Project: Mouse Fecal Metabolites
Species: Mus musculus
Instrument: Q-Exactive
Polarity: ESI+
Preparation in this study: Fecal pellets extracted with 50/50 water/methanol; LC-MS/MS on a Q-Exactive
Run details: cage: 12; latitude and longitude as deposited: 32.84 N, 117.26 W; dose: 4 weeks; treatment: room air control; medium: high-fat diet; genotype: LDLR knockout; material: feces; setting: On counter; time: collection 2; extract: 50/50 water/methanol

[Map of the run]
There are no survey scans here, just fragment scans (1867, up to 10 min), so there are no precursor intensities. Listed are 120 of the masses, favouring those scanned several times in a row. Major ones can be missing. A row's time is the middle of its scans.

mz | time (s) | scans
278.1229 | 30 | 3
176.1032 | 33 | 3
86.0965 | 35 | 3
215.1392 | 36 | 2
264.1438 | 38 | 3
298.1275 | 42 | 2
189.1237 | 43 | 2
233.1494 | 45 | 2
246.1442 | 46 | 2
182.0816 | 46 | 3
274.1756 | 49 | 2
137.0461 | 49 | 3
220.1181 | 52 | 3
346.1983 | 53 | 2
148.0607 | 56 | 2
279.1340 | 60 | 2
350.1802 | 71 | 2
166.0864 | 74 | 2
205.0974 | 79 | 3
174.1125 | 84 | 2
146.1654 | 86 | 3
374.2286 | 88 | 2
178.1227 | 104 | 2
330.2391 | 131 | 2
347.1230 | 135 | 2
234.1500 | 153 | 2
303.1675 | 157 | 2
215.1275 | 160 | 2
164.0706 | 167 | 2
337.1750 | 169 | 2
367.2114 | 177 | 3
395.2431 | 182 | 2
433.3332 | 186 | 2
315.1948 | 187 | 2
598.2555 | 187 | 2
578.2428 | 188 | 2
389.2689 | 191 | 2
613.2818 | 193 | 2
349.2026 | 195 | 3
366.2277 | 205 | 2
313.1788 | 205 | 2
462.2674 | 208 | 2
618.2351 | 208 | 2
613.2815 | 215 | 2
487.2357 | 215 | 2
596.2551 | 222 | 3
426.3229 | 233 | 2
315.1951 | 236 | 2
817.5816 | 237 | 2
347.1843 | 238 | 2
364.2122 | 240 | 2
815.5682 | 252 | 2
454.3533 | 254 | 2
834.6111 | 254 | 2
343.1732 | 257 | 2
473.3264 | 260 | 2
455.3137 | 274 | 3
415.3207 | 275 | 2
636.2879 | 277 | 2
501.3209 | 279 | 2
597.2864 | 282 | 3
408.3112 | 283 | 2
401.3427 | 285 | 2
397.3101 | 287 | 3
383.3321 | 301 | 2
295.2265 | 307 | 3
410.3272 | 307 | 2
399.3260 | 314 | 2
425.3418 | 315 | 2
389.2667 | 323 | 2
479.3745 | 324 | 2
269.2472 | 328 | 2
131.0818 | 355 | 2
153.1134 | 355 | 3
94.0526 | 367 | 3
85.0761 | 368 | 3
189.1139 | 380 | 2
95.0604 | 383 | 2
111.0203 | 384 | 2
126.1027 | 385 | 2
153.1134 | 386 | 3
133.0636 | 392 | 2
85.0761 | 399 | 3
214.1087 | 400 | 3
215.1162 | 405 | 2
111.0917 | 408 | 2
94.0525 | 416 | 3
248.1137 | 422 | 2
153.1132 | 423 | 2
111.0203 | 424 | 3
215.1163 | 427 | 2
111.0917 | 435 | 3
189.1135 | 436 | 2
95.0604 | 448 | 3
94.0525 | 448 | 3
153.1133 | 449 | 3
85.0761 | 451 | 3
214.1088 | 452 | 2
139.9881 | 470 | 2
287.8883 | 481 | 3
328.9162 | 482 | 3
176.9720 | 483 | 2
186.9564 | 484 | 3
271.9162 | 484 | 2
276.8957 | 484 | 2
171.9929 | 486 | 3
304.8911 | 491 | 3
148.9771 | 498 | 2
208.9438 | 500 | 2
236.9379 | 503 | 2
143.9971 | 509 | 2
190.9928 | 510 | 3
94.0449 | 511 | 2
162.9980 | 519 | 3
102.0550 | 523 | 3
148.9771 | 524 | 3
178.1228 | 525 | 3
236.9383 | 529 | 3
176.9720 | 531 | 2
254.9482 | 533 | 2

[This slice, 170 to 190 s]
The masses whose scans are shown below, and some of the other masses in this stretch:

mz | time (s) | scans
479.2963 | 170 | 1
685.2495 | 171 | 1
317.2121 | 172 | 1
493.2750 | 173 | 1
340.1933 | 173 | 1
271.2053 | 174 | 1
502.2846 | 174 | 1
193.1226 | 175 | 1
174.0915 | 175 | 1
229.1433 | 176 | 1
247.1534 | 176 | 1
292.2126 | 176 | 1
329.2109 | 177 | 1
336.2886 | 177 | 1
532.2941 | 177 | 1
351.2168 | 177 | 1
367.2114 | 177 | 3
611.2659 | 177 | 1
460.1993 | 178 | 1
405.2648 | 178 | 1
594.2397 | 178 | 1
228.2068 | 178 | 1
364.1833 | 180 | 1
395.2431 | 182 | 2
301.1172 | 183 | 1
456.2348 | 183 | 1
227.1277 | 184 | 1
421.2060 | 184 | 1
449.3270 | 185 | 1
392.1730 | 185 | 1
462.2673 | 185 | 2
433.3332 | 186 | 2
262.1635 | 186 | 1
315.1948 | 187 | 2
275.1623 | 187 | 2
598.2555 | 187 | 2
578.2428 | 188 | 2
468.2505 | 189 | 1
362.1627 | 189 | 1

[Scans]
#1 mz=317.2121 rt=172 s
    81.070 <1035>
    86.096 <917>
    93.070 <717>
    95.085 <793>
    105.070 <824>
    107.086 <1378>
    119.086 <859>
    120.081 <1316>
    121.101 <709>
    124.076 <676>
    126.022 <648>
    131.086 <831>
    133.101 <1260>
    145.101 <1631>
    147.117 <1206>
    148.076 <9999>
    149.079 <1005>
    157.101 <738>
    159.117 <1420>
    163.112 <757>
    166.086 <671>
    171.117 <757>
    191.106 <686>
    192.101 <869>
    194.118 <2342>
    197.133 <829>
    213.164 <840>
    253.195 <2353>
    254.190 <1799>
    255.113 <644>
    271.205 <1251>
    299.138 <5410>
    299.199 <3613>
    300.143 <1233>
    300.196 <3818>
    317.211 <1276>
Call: Losses from the precursor: CH2O2 + H2O to 253.195. By mass alone: 159.117 C12H15+, 147.117 C11H15+, 145.101 C11H13+, 133.101 C10H13+, 107.086 C8H11+. Formula: undetermined. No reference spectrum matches.

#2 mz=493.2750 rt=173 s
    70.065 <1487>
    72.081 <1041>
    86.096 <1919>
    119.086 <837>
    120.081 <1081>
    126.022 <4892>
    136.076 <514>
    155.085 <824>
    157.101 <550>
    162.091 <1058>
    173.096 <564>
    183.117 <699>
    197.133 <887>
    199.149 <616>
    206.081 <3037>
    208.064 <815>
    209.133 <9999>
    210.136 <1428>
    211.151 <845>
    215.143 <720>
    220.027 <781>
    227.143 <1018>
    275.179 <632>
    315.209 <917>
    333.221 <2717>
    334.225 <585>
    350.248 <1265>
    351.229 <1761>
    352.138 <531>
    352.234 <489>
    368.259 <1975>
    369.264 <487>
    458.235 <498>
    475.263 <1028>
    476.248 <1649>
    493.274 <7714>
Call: Losses from the precursor: NH3 to 476.248, H2O to 475.263. By mass alone: 120.081 C8H10N+, 119.086 C9H11+, 86.096 C5H12N+, 72.081 C4H10N+, 70.065 C4H8N+. Often a marker: 86.096 (leucine or isoleucine immonium); isomers are possible. Ranked ion formulas (unconfirmed): C26H41N2O5S+ 0.33. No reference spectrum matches.

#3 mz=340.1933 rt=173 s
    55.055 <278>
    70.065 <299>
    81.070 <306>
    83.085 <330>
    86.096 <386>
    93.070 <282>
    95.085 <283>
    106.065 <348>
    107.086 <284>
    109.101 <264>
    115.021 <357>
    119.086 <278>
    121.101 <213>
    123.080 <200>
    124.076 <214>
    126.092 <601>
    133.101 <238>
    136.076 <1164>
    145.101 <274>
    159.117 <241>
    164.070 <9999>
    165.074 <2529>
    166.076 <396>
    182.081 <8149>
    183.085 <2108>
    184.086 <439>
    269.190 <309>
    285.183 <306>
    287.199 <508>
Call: Ranked ion formulas (unconfirmed): C18H30NO3S+ 0.54. If right, neutral C18H29NO3S, [M+H]+. Under C18H30NO3S+: assigned product ions: 182.081 C9H12NO3+, 164.070 C9H10NO2+. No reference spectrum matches.

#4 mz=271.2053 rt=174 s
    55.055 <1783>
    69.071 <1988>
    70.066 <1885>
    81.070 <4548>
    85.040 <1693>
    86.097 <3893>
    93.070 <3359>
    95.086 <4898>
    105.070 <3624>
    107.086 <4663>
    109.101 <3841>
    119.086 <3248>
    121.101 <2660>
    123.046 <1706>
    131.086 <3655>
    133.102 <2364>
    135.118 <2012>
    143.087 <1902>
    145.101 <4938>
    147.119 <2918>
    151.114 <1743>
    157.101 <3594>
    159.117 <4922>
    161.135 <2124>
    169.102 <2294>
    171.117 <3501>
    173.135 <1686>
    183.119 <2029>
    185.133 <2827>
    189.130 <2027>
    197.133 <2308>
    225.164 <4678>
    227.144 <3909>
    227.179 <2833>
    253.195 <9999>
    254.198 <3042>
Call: Losses from the precursor: H2O to 253.195, C2H6O to 225.164. By mass alone: 159.117 C12H15+, 145.101 C11H13+, 107.086 C8H11+, 95.086 C7H11+, 81.070 C6H9+. Formula: undetermined. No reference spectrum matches.

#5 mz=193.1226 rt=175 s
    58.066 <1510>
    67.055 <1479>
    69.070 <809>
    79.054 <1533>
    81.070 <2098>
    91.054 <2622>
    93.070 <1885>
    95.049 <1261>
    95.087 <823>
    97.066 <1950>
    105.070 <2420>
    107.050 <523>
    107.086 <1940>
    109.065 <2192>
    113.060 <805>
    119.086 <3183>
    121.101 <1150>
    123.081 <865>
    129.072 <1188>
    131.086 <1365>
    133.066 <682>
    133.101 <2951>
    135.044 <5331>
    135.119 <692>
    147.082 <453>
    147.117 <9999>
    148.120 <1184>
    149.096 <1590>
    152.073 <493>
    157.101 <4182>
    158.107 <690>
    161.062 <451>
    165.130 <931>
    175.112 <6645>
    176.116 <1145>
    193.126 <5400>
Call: Losses from the precursor: H2O to 175.112, 2 H2O to 157.101, CH2O2 to 147.117, C2H4O2 to 133.101. By mass alone: 147.117 C11H15+, 133.101 C10H13+, 119.086 C9H11+, 105.070 C8H9+, 91.054 C7H7+. Often a marker: 91.054 (benzyl or tropylium); isomers are possible. Formula: undetermined. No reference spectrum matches.

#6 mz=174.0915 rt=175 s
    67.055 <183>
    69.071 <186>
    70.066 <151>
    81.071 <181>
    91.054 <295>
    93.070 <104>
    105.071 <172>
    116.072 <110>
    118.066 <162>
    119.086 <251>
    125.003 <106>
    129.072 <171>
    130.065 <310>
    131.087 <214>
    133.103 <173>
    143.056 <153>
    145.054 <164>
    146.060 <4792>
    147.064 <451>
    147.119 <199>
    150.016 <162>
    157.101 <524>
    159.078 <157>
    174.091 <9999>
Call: Losses from the precursor: C2H4 to 146.060. Likely formula C11H11NO ([M+H]+, ion C11H12NO+). Estimated probability 0.86.

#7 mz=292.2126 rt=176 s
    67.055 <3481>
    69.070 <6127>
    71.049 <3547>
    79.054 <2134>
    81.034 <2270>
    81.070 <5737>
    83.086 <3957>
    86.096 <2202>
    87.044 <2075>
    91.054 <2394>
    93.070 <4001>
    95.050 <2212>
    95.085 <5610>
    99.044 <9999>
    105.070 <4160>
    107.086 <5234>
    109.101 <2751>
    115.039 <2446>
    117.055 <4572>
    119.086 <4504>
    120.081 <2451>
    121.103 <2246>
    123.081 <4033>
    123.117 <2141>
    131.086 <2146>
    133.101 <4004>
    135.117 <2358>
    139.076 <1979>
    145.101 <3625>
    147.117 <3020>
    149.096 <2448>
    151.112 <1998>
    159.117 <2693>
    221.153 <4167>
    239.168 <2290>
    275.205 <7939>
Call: Best ion formula, uncertain: C14H30NO5+. Another ion of the same compound would help confirm this. Estimated probability 0.80.

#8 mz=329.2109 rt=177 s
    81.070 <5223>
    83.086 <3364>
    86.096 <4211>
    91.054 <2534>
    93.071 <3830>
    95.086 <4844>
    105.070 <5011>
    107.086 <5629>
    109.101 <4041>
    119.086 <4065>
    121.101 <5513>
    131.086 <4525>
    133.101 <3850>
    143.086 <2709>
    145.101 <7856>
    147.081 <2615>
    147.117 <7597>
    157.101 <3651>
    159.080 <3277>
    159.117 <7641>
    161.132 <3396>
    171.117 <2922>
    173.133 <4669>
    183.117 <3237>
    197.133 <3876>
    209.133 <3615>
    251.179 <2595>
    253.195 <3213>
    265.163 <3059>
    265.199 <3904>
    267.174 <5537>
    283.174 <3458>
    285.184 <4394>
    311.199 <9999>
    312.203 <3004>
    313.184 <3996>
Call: Losses from the precursor: H2O to 311.199. By mass alone: 159.117 C12H15+, 147.117 C11H15+, 145.101 C11H13+, 121.101 C9H13+, 107.086 C8H11+. Formula: undetermined. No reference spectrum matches.

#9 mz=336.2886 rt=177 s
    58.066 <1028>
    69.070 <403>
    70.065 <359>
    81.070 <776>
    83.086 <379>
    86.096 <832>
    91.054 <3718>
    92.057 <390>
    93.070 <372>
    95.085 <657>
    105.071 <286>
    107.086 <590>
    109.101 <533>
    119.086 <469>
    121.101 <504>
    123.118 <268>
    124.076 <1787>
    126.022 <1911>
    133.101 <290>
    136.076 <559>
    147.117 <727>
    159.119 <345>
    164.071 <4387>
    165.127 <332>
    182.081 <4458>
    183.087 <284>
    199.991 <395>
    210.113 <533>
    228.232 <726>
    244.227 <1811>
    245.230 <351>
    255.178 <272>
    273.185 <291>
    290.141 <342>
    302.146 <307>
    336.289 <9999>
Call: Assigned ions: 244.227 C14H30NO2+, 91.054 C7H7+. Composition C21H38NO2+; not identified further. Estimated probability 0.92.

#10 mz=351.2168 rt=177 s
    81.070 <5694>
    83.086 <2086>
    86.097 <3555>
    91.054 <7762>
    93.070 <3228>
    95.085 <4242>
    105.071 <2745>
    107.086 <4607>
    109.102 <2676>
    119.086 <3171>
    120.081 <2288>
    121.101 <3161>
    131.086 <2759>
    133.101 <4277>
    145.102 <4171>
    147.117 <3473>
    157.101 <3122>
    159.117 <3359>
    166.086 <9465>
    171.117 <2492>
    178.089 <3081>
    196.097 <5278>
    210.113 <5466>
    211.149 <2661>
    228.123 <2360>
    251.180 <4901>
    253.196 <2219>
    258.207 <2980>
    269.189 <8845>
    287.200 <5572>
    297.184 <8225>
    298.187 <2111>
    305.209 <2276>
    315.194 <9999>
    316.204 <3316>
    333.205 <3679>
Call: Losses from the precursor: H2O to 333.205, 2 H2O to 315.194, 3 H2O to 297.184, CH2O2 + H2O to 287.200. By mass alone: 133.101 C10H13+, 107.086 C8H11+, 95.085 C7H11+, 91.054 C7H7+, 81.070 C6H9+. Often a marker: 91.054 (benzyl or tropylium); isomers are possible. Formula: undetermined. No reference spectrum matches.

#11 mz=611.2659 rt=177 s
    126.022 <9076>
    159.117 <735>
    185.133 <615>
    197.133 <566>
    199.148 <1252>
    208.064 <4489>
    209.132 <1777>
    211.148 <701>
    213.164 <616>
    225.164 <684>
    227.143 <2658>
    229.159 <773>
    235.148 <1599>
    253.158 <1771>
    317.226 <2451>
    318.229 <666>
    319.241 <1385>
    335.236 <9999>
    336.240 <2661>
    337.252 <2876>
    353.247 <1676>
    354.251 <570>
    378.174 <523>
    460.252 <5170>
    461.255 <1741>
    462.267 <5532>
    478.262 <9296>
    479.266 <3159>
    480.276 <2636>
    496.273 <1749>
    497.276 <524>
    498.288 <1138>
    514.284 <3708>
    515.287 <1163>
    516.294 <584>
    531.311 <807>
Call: Assigned product ions: 462.267 C22H40NO9+, 126.022 C2H8NO3S+. Likely formula C26H43NO10S2 ([M+NH4]+, ion C26H47N2O10S2+). Estimated probability 0.83. Class: Steroids and steroid derivatives.

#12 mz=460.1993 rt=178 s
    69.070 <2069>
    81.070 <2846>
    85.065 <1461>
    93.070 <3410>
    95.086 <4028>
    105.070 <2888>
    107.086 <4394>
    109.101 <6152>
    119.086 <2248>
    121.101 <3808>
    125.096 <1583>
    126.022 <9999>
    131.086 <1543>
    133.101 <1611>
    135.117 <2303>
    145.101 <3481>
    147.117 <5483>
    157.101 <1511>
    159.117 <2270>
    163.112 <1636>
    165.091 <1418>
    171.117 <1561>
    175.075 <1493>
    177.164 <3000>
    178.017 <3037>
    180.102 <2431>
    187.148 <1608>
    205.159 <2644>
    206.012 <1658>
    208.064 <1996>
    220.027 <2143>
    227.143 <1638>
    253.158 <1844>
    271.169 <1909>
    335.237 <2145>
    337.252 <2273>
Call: By mass alone: 147.117 C11H15+, 121.101 C9H13+, 109.101 C8H13+, 107.086 C8H11+, 95.086 C7H11+. Ranked ion formulas (unconfirmed): C21H34NO8S+ 0.27. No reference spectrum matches.

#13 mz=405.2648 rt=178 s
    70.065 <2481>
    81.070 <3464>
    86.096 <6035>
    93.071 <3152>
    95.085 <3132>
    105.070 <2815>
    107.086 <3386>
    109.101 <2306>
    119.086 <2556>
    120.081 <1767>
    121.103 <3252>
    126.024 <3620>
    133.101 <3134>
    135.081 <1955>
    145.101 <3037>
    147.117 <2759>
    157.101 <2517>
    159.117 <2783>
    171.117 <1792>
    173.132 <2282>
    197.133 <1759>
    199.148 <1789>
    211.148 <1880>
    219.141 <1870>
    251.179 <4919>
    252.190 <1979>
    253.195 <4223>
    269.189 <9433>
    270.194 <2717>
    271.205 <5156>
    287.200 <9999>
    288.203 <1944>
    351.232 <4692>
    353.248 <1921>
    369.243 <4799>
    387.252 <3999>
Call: Losses from the precursor: 2 H2O to 369.243, 3 H2O to 351.232. By mass alone: 133.101 C10H13+, 107.086 C8H11+, 93.071 C7H9+, 86.096 C5H12N+, 81.070 C6H9+. Often a marker: 86.096 (leucine or isoleucine immonium); isomers are possible. Formula: undetermined. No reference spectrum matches.

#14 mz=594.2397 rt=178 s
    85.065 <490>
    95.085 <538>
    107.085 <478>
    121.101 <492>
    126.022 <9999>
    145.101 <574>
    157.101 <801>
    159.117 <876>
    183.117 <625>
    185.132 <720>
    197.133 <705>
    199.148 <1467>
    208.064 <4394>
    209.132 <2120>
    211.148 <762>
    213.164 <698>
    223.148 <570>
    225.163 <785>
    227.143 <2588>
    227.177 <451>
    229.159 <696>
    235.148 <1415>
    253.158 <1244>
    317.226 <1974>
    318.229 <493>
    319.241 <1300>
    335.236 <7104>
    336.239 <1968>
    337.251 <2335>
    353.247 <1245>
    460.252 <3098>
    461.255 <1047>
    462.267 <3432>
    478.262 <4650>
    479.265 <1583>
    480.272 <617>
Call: Appears at about the same time as scan 11, and together they fit one molecule, C26H43NO10S2, as [M+NH4]+ there and [M+H]+ here. The ion is then C26H44NO10S2+.

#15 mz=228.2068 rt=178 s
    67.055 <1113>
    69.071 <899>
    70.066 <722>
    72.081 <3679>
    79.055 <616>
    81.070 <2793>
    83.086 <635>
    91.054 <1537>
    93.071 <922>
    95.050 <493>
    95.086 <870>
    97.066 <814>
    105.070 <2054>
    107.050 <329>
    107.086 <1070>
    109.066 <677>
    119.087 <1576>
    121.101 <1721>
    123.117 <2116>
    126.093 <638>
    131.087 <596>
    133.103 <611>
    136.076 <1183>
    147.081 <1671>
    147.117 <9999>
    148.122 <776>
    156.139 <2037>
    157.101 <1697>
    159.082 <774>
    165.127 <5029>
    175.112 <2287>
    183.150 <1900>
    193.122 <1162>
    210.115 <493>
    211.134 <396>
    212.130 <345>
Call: Losses from the precursor: C2H7N to 183.150. Best ion formula, uncertain: C12H26N3O+. The call may need more than this one scan.

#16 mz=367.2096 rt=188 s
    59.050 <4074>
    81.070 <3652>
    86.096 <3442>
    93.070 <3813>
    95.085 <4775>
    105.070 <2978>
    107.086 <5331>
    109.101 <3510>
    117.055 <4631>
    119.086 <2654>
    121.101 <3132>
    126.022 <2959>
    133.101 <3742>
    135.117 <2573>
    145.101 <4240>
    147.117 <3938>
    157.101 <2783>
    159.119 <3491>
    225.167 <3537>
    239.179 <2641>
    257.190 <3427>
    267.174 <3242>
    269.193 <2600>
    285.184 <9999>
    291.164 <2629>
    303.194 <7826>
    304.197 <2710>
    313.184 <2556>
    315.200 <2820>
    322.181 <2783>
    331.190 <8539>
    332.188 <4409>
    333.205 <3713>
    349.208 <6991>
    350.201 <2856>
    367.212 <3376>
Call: Losses from the precursor: 2 H2O to 331.190, CH2O2 + H2O to 303.194. By mass alone: 145.101 C11H13+, 117.055 C5H9O3+, 107.086 C8H11+, 95.085 C7H11+, 59.050 C3H7O+. Formula: undetermined. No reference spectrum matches.

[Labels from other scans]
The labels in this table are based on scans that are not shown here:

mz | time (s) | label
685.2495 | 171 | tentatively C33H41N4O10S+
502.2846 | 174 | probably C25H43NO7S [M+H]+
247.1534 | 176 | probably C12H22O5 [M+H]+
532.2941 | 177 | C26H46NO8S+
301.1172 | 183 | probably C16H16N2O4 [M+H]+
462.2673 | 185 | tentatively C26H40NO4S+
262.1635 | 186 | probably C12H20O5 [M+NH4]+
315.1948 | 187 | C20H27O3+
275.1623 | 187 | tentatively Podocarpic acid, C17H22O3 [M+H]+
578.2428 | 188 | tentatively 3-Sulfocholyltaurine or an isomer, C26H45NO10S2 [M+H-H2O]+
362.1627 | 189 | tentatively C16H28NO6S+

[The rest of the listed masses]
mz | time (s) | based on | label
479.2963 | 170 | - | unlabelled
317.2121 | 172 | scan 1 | unlabelled
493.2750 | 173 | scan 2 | unlabelled
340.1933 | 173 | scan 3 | unlabelled
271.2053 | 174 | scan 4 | unlabelled
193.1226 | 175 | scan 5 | unlabelled
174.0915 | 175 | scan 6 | probably C11H11NO [M+H]+
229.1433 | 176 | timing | probably [M+H-H2O]+ of the molecule that gives 247.1534 (C12H22O5)
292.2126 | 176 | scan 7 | tentatively C14H30NO5+
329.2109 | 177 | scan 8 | unlabelled
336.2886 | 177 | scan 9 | C21H38NO2+
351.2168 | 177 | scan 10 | unlabelled
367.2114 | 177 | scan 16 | unlabelled
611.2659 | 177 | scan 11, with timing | probably [M+NH4]+ of the molecule that gives 594.2397 (C26H43NO10S2)
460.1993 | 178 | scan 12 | unlabelled
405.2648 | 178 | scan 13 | unlabelled
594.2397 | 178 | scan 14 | probably C26H43NO10S2 [M+H]+
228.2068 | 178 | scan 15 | tentatively C12H26N3O+
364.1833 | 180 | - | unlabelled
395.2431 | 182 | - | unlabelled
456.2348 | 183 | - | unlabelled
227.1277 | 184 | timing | probably [M+H-H2O]+ of the molecule that gives 262.1635 (C12H20O5)
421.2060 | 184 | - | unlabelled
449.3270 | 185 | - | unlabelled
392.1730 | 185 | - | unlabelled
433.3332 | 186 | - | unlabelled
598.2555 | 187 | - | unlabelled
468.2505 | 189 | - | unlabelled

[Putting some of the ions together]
- At 176 s, 2 masses probably come from one molecule, C12H22O5: 247.1534 [M+H]+ and 229.1433 [M+H-H2O]+.
- At 178 s, 2 masses probably come from one molecule, C26H43NO10S2: 594.2397 [M+H]+ and 611.2659 [M+NH4]+.
- At 186 s, 2 masses probably come from one molecule, C12H20O5: 262.1635 [M+NH4]+ and 227.1277 [M+H-H2O]+.